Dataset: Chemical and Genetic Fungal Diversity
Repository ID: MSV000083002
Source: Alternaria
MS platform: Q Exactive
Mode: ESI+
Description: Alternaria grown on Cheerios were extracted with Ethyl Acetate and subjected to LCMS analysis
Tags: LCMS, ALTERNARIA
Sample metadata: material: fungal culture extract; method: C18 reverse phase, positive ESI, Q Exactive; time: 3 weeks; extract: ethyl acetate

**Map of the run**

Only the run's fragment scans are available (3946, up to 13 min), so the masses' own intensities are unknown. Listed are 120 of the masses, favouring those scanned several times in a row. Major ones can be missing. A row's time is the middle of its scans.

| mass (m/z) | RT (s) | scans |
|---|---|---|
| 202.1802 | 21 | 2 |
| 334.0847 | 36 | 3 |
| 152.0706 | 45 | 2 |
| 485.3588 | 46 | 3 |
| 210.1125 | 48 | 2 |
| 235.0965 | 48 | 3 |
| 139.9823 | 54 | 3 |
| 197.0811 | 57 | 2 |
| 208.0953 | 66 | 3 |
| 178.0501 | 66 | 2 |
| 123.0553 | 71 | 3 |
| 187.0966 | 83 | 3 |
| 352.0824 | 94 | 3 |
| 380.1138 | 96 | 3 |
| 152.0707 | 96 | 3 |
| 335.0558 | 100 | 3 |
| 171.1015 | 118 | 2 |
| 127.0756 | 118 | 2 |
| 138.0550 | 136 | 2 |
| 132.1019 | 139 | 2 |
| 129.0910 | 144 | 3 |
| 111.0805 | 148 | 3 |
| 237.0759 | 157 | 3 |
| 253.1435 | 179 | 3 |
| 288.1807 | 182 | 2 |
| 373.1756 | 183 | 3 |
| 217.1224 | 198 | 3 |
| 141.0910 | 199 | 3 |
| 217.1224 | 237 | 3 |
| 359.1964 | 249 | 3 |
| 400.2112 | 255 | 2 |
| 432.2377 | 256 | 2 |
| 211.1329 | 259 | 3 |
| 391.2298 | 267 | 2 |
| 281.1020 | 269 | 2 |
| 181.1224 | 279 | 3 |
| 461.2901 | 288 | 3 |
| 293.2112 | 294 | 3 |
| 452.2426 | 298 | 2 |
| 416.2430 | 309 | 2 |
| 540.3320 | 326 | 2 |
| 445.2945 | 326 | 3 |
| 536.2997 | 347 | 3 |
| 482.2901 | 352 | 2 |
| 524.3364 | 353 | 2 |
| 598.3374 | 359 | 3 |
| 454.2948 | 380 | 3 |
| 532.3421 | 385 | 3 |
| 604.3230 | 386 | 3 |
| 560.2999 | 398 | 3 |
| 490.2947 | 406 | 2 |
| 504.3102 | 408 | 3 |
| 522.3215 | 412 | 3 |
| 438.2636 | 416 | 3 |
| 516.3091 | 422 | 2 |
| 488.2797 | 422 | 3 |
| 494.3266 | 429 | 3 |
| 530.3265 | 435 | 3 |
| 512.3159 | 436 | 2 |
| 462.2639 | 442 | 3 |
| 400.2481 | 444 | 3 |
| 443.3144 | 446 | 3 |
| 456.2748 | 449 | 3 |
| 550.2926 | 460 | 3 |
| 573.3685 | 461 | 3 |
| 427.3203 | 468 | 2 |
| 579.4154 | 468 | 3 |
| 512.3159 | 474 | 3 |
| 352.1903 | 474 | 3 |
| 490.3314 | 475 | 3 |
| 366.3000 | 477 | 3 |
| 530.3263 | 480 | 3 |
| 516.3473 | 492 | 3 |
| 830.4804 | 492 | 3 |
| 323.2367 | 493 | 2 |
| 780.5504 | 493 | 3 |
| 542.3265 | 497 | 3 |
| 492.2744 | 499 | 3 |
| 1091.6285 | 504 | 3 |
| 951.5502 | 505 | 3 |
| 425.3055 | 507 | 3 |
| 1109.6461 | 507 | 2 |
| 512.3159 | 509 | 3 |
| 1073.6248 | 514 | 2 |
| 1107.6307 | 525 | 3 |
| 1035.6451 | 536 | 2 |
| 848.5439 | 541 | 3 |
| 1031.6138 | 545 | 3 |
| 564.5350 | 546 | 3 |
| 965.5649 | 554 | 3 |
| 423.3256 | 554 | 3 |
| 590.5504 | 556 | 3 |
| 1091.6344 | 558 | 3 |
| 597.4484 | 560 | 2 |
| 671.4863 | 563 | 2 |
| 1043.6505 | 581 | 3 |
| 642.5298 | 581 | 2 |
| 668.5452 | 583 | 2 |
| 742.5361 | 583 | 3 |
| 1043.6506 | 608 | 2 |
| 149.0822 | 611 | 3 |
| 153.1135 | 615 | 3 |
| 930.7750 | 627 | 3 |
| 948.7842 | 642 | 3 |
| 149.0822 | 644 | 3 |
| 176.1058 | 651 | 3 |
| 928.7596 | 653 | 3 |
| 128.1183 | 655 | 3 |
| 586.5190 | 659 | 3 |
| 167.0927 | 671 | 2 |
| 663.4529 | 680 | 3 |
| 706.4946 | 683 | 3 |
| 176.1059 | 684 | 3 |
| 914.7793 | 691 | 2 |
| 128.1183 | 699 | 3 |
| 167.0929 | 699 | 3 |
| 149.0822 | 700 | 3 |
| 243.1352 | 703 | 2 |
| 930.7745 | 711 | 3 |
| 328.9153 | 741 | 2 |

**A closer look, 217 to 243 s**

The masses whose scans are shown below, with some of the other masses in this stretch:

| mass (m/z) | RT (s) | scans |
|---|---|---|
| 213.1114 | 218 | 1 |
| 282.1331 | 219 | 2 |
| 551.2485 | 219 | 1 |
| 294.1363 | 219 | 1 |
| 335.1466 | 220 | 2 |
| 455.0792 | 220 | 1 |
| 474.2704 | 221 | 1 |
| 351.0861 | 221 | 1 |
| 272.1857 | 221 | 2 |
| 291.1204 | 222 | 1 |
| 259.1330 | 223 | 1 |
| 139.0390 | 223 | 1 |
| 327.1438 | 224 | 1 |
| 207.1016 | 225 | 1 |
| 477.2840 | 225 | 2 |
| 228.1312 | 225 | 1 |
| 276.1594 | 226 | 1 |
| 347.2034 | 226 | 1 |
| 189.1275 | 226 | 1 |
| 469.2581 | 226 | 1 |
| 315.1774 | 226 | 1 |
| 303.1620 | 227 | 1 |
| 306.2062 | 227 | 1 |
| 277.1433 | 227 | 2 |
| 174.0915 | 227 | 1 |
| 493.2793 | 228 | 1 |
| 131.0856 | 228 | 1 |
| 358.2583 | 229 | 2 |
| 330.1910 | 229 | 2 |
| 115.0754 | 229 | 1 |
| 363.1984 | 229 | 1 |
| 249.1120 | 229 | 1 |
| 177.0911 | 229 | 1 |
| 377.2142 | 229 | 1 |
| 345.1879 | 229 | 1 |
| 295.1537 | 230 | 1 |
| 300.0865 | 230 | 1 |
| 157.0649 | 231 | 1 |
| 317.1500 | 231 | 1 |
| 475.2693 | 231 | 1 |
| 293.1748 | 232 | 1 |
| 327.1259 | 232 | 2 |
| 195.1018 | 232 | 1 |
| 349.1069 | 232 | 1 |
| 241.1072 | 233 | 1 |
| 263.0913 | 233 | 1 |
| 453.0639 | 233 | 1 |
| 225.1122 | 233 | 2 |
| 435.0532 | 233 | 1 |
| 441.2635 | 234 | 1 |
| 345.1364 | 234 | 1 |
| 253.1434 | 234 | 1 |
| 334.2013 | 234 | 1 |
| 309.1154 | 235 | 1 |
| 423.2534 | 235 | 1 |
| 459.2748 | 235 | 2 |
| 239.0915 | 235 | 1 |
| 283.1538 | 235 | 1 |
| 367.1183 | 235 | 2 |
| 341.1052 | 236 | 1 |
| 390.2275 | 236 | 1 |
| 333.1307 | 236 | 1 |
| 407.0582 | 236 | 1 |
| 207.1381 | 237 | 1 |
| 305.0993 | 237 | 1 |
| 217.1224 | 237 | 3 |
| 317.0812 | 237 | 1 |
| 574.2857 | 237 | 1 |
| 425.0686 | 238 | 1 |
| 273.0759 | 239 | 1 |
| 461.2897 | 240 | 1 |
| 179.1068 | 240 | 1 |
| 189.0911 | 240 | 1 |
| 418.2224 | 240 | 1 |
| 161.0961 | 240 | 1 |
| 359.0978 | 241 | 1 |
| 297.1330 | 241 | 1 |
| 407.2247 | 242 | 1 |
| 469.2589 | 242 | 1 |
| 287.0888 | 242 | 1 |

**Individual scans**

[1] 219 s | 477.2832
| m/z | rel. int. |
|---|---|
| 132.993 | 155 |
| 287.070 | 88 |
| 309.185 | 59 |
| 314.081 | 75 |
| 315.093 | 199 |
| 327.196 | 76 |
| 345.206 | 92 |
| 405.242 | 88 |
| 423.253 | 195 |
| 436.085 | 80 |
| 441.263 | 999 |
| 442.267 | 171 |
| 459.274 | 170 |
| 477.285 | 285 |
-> Composition C27H41O7+; not identified further. Confidence 0.99.
Peaks: 327.196: C21H27O3+; 345.206: C21H29O4+; 405.242: C27H33O3+; 423.253: C27H35O4+; 441.263: C27H37O5+; 459.274: C27H39O6+; 477.285: C27H41O7+ precursor

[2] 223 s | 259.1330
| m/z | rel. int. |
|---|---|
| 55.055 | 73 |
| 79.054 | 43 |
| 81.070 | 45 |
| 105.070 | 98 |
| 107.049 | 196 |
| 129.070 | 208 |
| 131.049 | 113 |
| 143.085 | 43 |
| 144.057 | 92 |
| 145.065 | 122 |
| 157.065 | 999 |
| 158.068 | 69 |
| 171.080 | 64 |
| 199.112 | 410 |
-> Composition C16H19O3+; not identified further. Confidence 0.99.
Peaks: 55.055: C4H7+; 79.054: C6H7+; 81.070: C6H9+; 105.070: C8H9+; 107.049: C7H7O+; 129.070: C10H9+; 131.049: C9H7O+; 143.085: C11H11+; 145.065: C10H9O+; 157.065: C11H9O+; 171.080: C12H11O+; 199.112: C14H15O+

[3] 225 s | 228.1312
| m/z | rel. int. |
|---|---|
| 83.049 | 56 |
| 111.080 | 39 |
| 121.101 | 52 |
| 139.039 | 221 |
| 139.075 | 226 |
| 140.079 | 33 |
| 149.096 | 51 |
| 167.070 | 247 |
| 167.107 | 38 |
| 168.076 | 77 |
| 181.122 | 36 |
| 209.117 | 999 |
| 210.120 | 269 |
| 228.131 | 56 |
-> Likely formula C12H18O4 ([M+H]+, ion C12H19O4+). The selected precursor is its M+1 isotope peak. Confidence 0.93.

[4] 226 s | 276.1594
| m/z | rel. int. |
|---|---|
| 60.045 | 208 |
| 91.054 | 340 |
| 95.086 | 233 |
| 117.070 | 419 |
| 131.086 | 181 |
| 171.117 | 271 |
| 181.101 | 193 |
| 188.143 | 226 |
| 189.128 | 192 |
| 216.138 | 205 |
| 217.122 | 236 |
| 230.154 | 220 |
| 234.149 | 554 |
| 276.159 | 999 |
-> Composition C16H22NO3+; not identified further. Confidence 1.00.
Peaks: 60.045: C2H6NO+; 91.054: C7H7+; 95.086: C7H11+; 117.070: C9H9+; 131.086: C10H11+; 171.117: C13H15+; 181.101: C14H13+; 188.143: C13H18N+; 189.128: C13H17O+; 216.138: C14H18NO+; 217.122: C14H17O2+; 230.154: C15H20NO+; 234.149: C14H20NO2+; 276.159: C16H22NO3+ precursor

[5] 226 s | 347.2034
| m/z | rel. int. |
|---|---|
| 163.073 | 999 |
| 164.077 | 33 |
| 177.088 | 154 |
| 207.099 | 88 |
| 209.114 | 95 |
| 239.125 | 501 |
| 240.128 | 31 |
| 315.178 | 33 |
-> [M+H]+ of C13H26N6O5; best candidate, uncertain: COCNc1nc(N(COC)COC)nc(N(COC)COC)n1. Confidence 0.69. Likely class: Triazines.
Peaks: 163.073: C6H7N6+; 177.088: C7H9N6+
Candidates for C13H26N6O5 [M+H]+, with the chance of each: COCNc1nc(N(COC)COC)nc(N(COC)COC)n1: 0.69; not listed: 0.31

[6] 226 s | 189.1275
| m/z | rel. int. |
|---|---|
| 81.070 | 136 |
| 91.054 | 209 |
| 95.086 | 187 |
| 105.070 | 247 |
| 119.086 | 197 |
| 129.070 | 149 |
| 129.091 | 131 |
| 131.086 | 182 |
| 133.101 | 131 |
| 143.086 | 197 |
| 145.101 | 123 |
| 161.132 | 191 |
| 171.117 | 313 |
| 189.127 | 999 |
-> Composition C13H17O+; not identified further. Confidence 1.00.
Peaks: 81.070: C6H9+; 91.054: C7H7+; 95.086: C7H11+; 105.070: C8H9+; 119.086: C9H11+; 129.070: C10H9+; 131.086: C10H11+; 143.086: C11H11+; 145.101: C11H13+; 161.132: C12H17+; 171.117: C13H15+; 189.127: C13H17O+ precursor

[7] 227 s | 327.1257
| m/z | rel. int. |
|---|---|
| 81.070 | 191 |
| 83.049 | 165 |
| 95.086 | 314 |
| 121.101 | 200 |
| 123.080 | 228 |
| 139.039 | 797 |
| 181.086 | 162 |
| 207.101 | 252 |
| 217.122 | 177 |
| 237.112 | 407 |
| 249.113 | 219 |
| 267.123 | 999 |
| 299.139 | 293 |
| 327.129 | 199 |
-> Tentative composition C16H23O5S+. Confidence 0.59.
Peaks: 81.070: C6H9+; 83.049: C5H7O+; 95.086: C7H11+; 123.080: C8H11O+; 139.039: C7H7O3+; 181.086: C10H13O3+; 207.101: C12H15O3+; 217.122: C14H17O2+; 237.112: C13H17O4+; 267.123: C14H19O5+; 327.129: C16H23O5S+ precursor

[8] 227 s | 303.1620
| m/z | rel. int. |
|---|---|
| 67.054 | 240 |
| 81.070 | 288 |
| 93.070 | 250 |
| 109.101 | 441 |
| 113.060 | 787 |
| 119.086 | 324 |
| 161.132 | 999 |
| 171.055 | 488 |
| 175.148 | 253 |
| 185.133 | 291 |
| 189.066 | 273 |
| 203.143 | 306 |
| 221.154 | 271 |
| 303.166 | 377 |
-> Fragments with one fitting formula: 161.132 C12H17+, 119.086 C9H11+, 113.060 C6H9O2+, 109.101 C8H13+, 93.070 C7H9+, 81.070 C6H9+, 67.054 C5H7+.

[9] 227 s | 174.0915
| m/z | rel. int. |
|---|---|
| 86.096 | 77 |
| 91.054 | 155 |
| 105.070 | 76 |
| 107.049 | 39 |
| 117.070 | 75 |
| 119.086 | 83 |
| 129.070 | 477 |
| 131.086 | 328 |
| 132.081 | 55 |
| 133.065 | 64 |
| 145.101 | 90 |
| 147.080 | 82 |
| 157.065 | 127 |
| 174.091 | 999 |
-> Composition C11H12NO+; not identified further. Confidence 0.98.
Peaks: 91.054: C7H7+; 105.070: C8H9+; 107.049: C7H7O+; 117.070: C9H9+; 119.086: C9H11+; 129.070: C10H9+; 131.086: C10H11+; 132.081: C9H10N+; 133.065: C9H9O+; 147.080: C10H11O+; 157.065: C11H9O+; 174.091: C11H12NO+ precursor

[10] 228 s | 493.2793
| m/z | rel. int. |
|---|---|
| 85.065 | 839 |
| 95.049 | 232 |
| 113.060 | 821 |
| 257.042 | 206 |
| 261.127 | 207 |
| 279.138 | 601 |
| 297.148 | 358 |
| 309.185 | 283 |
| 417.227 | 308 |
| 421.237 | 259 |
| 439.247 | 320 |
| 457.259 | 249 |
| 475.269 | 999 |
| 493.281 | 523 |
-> Likely formula C27H40O8 ([M+H]+, ion C27H41O8+). Confidence 0.84.
Peaks: 85.065: C5H9O+; 95.049: C6H7O+; 113.060: C6H9O2+; 261.127: C19H17O+; 417.227: C24H33O6+; 421.237: C27H33O4+; 439.247: C27H35O5+; 457.259: C27H37O6+; 475.269: C27H39O7+; 493.281: C27H41O8+ precursor

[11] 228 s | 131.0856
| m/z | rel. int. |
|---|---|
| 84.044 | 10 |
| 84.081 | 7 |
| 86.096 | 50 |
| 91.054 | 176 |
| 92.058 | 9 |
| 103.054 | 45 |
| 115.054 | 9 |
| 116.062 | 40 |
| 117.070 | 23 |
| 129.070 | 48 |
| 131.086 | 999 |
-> Level 4: C10H11+.
Peaks: 91.054: C7H7+; 103.054: C8H7+; 115.054: C9H7+; 116.062: C9H8+•; 117.070: C9H9+; 131.086: C10H11+ precursor

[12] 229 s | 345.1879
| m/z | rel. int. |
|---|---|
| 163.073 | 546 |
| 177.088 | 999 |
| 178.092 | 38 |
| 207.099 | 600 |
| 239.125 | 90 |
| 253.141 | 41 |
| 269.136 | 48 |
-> Tentative composition C15H30NaO7+. Another ion of the same compound would help confirm this. Confidence 0.60.
Peaks: 239.125: C11H20NaO4+; 253.141: C12H22NaO4+; 269.136: C12H22NaO5+

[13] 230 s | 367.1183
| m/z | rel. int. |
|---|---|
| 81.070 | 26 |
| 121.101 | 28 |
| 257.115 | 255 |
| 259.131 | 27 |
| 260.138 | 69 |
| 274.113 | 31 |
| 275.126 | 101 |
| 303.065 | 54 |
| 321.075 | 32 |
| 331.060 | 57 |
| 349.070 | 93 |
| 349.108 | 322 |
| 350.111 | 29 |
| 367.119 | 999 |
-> Composition C21H19O6+; not identified further. This scan alone may not settle the call.

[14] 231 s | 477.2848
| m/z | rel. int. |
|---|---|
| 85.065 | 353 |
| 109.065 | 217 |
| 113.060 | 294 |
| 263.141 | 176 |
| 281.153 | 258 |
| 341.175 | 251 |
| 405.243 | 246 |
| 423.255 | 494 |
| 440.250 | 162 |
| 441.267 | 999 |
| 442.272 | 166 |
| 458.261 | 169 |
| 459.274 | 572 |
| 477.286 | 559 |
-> Composition C27H41O7+; not identified further.

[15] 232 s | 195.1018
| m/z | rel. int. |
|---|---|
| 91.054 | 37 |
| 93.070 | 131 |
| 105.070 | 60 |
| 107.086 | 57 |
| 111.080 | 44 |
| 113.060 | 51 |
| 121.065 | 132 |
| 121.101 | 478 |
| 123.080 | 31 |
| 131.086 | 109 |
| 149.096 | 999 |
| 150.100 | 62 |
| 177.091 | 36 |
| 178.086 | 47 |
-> Tentative composition C11H15O3+. This scan alone may not settle the call. Confidence 0.84.
Peaks: 93.070: C7H9+; 105.070: C8H9+; 107.086: C8H11+; 111.080: C7H11O+; 113.060: C6H9O2+; 121.065: C8H9O+; 131.086: C10H11+; 149.096: C10H13O+

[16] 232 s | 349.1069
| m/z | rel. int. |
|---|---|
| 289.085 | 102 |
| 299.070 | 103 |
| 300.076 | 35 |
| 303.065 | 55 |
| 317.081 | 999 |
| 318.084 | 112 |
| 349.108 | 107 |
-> Likely formula C21H16O5 ([M+H]+, ion C21H17O5+). Confidence 0.87.
Peaks: 289.085: C19H13O3+; 299.070: C20H11O3+; 303.065: C19H11O4+; 317.081: C20H13O4+; 349.108: C21H17O5+ precursor

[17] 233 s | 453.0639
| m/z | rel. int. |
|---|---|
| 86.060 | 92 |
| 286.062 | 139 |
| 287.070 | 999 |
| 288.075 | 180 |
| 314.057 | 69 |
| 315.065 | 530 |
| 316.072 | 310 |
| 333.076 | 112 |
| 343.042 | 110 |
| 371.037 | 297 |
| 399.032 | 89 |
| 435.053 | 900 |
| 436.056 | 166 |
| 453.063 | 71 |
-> Likely formula C23H16O8S ([M+H]+, ion C23H17O8S+). Confidence 0.78.
Peaks: 286.062: C19H10O3+•; 287.070: C19H11O3+; 315.065: C20H11O4+; 333.076: C20H13O5+; 343.042: C21H11O3S+; 435.053: C23H15O7S+; 453.063: C23H17O8S+ precursor

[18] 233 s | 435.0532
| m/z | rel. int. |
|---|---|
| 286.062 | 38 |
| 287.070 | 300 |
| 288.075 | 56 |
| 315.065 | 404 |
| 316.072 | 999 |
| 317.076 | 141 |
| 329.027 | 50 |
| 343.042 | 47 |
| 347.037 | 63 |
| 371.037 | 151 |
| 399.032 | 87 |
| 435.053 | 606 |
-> Appears at about the same time as scan 17, and together they fit one molecule, C23H16O8S, as [M+H]+ there and [M+H-H2O]+ here. So this ion is probably C23H15O7S+.
Peaks: 287.070: C19H11O3+; 315.065: C20H11O4+; 316.072: C20H12O4+•; 343.042: C21H11O3S+; 347.037: C20H11O4S+; 435.053: C23H15O7S+ precursor

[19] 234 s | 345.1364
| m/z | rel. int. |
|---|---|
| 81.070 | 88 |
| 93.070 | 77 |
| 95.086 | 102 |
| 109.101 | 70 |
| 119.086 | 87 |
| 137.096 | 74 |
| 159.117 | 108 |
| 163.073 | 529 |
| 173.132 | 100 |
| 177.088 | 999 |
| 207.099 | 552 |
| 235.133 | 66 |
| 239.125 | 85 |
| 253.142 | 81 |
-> Tentative composition C16H25O6S+. Another ion of the same compound would help confirm this. Some main peaks are unassigned, so the spectrum may be mixed.

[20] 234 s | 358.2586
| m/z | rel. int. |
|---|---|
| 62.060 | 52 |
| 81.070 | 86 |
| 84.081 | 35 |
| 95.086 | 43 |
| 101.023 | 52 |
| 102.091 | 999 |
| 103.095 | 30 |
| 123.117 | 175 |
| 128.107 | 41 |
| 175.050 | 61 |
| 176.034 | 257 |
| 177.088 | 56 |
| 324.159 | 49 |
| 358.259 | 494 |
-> Tentative composition C19H36NO5+. Confidence 0.61.
Peaks: 62.060: C2H8NO+; 81.070: C6H9+; 95.086: C7H11+; 101.023: C4H5O3+; 102.091: C5H12NO+; 123.117: C9H15+; 128.107: C7H14NO+; 358.259: C19H36NO5+ precursor
Candidates for C19H35NO5 [M+H]+, with the chance of each: CCCCOC(=O)CCC(=O)OC1CC(C)(C)N(CCO)C(C)(C)C1 (in silico): 0.12; not listed: 0.88

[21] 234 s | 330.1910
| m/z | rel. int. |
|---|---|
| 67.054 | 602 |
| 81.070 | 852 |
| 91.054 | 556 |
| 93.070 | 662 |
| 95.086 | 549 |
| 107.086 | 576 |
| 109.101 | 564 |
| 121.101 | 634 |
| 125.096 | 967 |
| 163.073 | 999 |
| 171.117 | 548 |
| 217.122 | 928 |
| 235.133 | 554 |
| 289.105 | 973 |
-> Likely formula C16H24O6 ([M+NH4]+, ion C16H28NO6+). Confidence 0.94.
Peaks: 67.054: C5H7+; 81.070: C6H9+; 91.054: C7H7+; 93.070: C7H9+; 95.086: C7H11+; 107.086: C8H11+; 109.101: C8H13+; 125.096: C8H13O+; 171.117: C13H15+; 217.122: C14H17O2+; 235.133: C14H19O3+

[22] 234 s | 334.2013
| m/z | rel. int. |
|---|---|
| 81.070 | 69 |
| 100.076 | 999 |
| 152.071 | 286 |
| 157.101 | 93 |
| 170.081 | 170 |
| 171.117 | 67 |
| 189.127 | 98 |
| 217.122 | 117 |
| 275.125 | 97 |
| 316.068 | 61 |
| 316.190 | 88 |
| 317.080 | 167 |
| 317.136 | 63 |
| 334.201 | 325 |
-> Composition C19H28NO4+; not identified further. Confidence 1.00.
Peaks: 81.070: C6H9+; 100.076: C5H10NO+; 152.071: C8H10NO2+; 157.101: C12H13+; 170.081: C8H12NO3+; 171.117: C13H15+; 189.127: C13H17O+; 217.122: C14H17O2+; 316.190: C19H26NO3+; 334.201: C19H28NO4+ precursor

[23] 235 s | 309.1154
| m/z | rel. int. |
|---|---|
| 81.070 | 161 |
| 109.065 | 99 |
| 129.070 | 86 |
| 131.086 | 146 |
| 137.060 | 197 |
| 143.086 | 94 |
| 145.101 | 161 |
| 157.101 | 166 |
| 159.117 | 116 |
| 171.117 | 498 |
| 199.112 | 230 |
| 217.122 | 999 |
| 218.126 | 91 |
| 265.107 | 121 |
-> Tentative composition C16H21O4S+. Confidence 0.78.
Peaks: 81.070: C6H9+; 109.065: C7H9O+; 129.070: C10H9+; 131.086: C10H11+; 137.060: C8H9O2+; 143.086: C11H11+; 145.101: C11H13+; 157.101: C12H13+; 159.117: C12H15+; 171.117: C13H15+; 199.112: C14H15O+; 217.122: C14H17O2+

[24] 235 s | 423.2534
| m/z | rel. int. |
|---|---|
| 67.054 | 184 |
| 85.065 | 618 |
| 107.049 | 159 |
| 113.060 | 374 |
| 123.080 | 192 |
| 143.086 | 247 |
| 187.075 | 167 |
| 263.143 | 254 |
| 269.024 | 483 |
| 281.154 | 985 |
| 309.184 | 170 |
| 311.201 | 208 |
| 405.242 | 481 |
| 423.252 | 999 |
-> Precursor loses H2O to 405.242. Fragments with one fitting formula: 143.086 C11H11+, 123.080 C8H11O+, 113.060 C6H9O2+, 107.049 C7H7O+, 85.065 C5H9O+, 67.054 C5H7+.

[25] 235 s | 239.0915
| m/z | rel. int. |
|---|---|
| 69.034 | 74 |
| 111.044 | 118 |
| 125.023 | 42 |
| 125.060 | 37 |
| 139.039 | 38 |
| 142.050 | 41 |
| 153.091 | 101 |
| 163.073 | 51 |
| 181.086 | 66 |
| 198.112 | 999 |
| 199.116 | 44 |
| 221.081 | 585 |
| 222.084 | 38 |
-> Likely formula C12H14O5 ([M+H]+, ion C12H15O5+). Some main peaks are unassigned, so the spectrum may be mixed.

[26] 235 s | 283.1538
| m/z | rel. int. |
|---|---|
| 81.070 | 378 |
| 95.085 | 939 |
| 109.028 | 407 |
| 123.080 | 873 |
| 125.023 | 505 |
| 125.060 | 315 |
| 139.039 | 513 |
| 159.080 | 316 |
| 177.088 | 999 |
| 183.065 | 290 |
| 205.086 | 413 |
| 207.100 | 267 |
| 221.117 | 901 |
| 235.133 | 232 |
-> Likely formula C15H22O5 ([M+H]+, ion C15H23O5+). Confidence 0.95.
Peaks: 81.070: C6H9+; 95.085: C7H11+; 109.028: C6H5O2+; 123.080: C8H11O+; 125.023: C6H5O3+; 125.060: C7H9O2+; 139.039: C7H7O3+; 183.065: C9H11O4+; 205.086: C12H13O3+; 221.117: C13H17O3+; 235.133: C14H19O3+

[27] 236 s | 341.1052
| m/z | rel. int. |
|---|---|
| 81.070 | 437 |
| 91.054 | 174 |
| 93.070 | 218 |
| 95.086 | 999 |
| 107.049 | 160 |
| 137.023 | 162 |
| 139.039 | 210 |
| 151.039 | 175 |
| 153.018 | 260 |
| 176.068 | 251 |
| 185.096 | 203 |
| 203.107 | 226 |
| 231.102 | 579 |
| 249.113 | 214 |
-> Tentative composition C16H21O6S+. Confidence 0.79.
Peaks: 81.070: C6H9+; 91.054: C7H7+; 93.070: C7H9+; 95.086: C7H11+; 107.049: C7H7O+; 137.023: C7H5O3+; 139.039: C7H7O3+; 151.039: C8H7O3+; 153.018: C7H5O4+; 185.096: C13H13O+; 203.107: C13H15O2+; 231.102: C14H15O3+; 249.113: C14H17O4+

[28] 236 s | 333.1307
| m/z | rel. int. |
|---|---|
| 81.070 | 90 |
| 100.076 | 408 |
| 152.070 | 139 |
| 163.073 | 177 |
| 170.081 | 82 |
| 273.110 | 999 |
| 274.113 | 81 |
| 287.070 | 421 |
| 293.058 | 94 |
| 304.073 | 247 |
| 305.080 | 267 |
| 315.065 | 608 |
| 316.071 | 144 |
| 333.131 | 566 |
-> Tentative composition C16H22NaO6+.

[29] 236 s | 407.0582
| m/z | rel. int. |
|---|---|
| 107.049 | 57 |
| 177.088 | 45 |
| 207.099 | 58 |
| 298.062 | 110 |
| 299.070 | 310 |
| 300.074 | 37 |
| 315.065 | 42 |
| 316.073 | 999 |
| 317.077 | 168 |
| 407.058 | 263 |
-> Tentative formulas, best first: C14H19N2O8S2+, score 0.12. Fragments with one fitting formula: 107.049 C7H7O+.

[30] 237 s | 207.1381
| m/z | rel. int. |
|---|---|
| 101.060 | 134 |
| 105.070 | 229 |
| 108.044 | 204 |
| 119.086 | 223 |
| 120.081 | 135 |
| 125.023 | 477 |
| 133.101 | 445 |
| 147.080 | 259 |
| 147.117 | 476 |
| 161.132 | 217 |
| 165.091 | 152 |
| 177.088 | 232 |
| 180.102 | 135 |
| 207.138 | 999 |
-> Precursor loses C3H6 to 165.091, CH2O2 to 161.132. Fragments with one fitting formula: 161.132 C12H17+, 119.086 C9H11+, 105.070 C8H9+, 101.060 C5H9O2+.

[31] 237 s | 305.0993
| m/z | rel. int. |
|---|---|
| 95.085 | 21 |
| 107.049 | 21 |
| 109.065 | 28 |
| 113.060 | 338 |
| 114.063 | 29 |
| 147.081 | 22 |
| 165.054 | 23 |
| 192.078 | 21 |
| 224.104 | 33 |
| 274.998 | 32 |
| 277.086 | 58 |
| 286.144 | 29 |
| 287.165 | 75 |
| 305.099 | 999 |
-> Likely formula C14H18O6 ([M+Na]+, ion C14H18NaO6+). Confidence 0.88.
Peaks: 95.085: C7H11+; 107.049: C7H7O+; 109.065: C7H9O+; 113.060: C6H9O2+; 147.081: C10H11O+; 165.054: C9H9O3+; 305.099: C14H18NaO6+ precursor

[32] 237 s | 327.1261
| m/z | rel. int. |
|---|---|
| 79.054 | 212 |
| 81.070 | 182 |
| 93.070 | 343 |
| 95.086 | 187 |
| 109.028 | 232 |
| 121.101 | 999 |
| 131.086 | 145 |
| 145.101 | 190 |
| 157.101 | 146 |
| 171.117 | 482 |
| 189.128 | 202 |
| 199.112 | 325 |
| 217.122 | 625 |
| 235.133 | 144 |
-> Tentative composition C16H23O5S+. Confidence 0.78.
Peaks: 79.054: C6H7+; 81.070: C6H9+; 93.070: C7H9+; 95.086: C7H11+; 109.028: C6H5O2+; 131.086: C10H11+; 145.101: C11H13+; 157.101: C12H13+; 171.117: C13H15+; 189.128: C13H17O+; 199.112: C14H15O+; 217.122: C14H17O2+; 235.133: C14H19O3+

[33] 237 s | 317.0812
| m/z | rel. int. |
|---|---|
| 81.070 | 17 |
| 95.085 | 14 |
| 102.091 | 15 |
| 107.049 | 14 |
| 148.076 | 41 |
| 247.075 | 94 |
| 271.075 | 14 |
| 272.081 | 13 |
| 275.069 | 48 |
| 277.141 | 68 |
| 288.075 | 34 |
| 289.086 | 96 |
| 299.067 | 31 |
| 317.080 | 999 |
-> Precursor loses CO to 289.086, CH2O2 to 271.075. Fragments with one fitting formula: 107.049 C7H7O+, 102.091 C5H12NO+, 95.085 C7H11+, 81.070 C6H9+.

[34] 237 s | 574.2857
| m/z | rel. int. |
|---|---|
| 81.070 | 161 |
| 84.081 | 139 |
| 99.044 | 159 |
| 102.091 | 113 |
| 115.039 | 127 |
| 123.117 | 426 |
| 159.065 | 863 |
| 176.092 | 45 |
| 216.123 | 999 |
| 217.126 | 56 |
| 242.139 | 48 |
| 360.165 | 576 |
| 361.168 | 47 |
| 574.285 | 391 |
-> Tentative composition C27H44NO12+. Confidence 0.78.
Peaks: 81.070: C6H9+; 84.081: C5H10N+; 99.044: C5H7O2+; 102.091: C5H12NO+; 115.039: C5H7O3+; 123.117: C9H15+; 159.065: C7H11O4+; 176.092: C7H14NO4+; 216.123: C10H18NO4+; 242.139: C12H20NO4+; 360.165: C16H26NO8+; 574.285: C27H44NO12+ precursor

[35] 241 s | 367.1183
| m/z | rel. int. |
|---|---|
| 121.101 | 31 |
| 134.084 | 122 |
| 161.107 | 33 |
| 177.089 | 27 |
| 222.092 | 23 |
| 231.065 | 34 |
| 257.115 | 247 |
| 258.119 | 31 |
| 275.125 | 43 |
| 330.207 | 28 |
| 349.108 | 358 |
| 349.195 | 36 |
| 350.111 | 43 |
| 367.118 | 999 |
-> Tentative formulas, best first: C14H19N6O4S+, score 0.21. Precursor loses H2O to 349.108. Fragments with one fitting formula: 161.107 C10H13N2+.

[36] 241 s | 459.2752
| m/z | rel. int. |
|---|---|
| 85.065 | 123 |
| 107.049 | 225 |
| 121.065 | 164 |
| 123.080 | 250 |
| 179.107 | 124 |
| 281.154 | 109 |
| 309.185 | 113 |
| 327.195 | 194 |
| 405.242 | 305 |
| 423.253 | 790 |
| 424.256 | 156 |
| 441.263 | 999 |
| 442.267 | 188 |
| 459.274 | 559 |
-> Likely formula C27H38O6 ([M+H]+, ion C27H39O6+). Confidence 0.71. Likely class: Steroids and steroid derivatives.
Peaks: 85.065: C5H9O+; 107.049: C7H7O+; 121.065: C8H9O+; 123.080: C8H11O+; 179.107: C11H15O2+; 281.154: C19H21O2+; 309.185: C21H25O2+; 327.195: C21H27O3+; 405.242: C27H33O3+; 423.253: C27H35O4+; 441.263: C27H37O5+; 459.274: C27H39O6+ precursor

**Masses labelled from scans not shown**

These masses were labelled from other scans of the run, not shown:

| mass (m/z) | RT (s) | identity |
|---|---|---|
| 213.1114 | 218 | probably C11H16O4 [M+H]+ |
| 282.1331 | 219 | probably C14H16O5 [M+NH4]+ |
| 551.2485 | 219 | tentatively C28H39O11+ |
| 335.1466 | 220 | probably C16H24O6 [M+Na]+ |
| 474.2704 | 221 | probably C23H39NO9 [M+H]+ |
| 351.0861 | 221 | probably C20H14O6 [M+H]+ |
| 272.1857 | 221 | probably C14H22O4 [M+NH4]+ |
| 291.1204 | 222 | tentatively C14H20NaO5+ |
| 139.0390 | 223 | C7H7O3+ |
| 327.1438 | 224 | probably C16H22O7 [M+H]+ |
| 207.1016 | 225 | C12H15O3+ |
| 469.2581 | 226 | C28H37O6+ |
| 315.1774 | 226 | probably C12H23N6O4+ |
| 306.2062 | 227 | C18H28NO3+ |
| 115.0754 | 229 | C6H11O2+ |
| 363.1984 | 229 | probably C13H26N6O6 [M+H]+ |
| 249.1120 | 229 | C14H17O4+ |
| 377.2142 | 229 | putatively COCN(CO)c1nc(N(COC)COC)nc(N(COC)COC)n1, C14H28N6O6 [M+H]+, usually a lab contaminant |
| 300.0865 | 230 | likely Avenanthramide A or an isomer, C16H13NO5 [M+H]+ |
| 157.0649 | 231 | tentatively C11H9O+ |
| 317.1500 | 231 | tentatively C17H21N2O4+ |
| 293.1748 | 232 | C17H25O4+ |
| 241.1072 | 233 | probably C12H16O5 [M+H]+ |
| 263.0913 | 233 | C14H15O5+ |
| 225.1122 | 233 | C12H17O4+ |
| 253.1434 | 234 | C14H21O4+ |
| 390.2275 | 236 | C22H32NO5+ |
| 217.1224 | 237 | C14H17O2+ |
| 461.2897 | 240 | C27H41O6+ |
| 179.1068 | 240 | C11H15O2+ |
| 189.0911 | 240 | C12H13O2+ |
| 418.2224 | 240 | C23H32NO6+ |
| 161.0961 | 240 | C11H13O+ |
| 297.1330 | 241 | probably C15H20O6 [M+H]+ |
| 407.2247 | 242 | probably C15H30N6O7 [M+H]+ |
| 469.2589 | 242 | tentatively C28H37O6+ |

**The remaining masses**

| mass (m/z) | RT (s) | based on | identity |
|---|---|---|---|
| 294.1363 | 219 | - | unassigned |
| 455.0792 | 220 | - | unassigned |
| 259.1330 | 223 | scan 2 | C16H19O3+ |
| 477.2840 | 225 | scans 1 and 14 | C27H41O7+ |
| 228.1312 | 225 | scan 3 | perhaps an isotope peak of C12H19O4+ |
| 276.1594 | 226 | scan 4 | C16H22NO3+ |
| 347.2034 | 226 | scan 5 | tentatively COCNc1nc(N(COC)COC)nc(N(COC)COC)n1, C13H26N6O5 [M+H]+, usually a lab contaminant |
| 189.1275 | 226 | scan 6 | C13H17O+ |
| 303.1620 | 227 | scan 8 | unassigned |
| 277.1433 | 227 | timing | probably [M+H-2H2O]+ of the molecule that gives 330.1910 (C16H24O6) |
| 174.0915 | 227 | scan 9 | C11H12NO+ |
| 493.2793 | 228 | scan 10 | probably C27H40O8 [M+H]+ |
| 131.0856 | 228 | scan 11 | C10H11+ |
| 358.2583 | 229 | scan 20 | tentatively C19H36NO5+ |
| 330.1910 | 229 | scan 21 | probably C16H24O6 [M+NH4]+ |
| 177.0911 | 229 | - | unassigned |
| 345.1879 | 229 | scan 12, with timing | tentatively C15H30NaO7+, though it may just be [M+H-H2O]+ of the molecule that gives 363.1984 (C13H26N6O6) |
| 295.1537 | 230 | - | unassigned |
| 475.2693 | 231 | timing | probably [M+H-H2O]+ of the molecule that gives 493.2793 (C27H40O8) |
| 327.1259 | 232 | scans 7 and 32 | tentatively C16H23O5S+ |
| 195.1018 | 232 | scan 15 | tentatively C11H15O3+ |
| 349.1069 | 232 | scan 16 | probably C21H16O5 [M+H]+ |
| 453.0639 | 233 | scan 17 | probably C23H16O8S [M+H]+ |
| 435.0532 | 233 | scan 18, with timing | probably [M+H-H2O]+ of the molecule that gives 453.0639 (C23H16O8S) |
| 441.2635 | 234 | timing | probably [M+H-H2O]+ of the molecule that gives 459.2748 (C27H38O6) |
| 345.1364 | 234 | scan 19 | tentatively C16H25O6S+ (the spectrum may be mixed) |
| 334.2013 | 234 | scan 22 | C19H28NO4+ |
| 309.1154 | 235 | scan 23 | tentatively C16H21O4S+ |
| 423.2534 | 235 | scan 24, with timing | probably [M+H-2H2O]+ of the molecule that gives 459.2748 (C27H38O6) |
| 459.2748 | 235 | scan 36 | probably C27H38O6 [M+H]+ |
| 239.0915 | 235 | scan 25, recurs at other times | probably C12H14O5 [M+H]+ (the spectrum may be mixed) (perhaps background, or a peak's tail) |
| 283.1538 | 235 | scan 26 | probably C15H22O5 [M+H]+ |
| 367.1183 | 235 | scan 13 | probably C21H19O6+ |
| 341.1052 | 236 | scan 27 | tentatively C16H21O6S+ |
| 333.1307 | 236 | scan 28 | tentatively C16H22NaO6+ |
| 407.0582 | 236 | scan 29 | unassigned |
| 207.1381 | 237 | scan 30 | unassigned |
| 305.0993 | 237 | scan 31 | probably C14H18O6 [M+Na]+ |
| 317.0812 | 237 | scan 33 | unassigned |
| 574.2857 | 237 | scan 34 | tentatively C27H44NO12+ |
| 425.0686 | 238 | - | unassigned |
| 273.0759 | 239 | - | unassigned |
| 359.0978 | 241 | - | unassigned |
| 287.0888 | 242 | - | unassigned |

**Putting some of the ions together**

- At 228 s, 2 masses probably come from one molecule, C27H40O8: 493.2793 [M+H]+ and 475.2693 [M+H-H2O]+.
- At 229 s, 2 masses probably come from one molecule, C16H24O6: 330.1910 [M+NH4]+ and 277.1433 [M+H-2H2O]+.
- At 233 s, 2 masses probably come from one molecule, C23H16O8S: 453.0639 [M+H]+ and 435.0532 [M+H-H2O]+.
- At 235 s, 3 masses probably come from one molecule, C27H38O6: 459.2748 [M+H]+, 441.2635 [M+H-H2O]+ and 423.2534 [M+H-2H2O]+.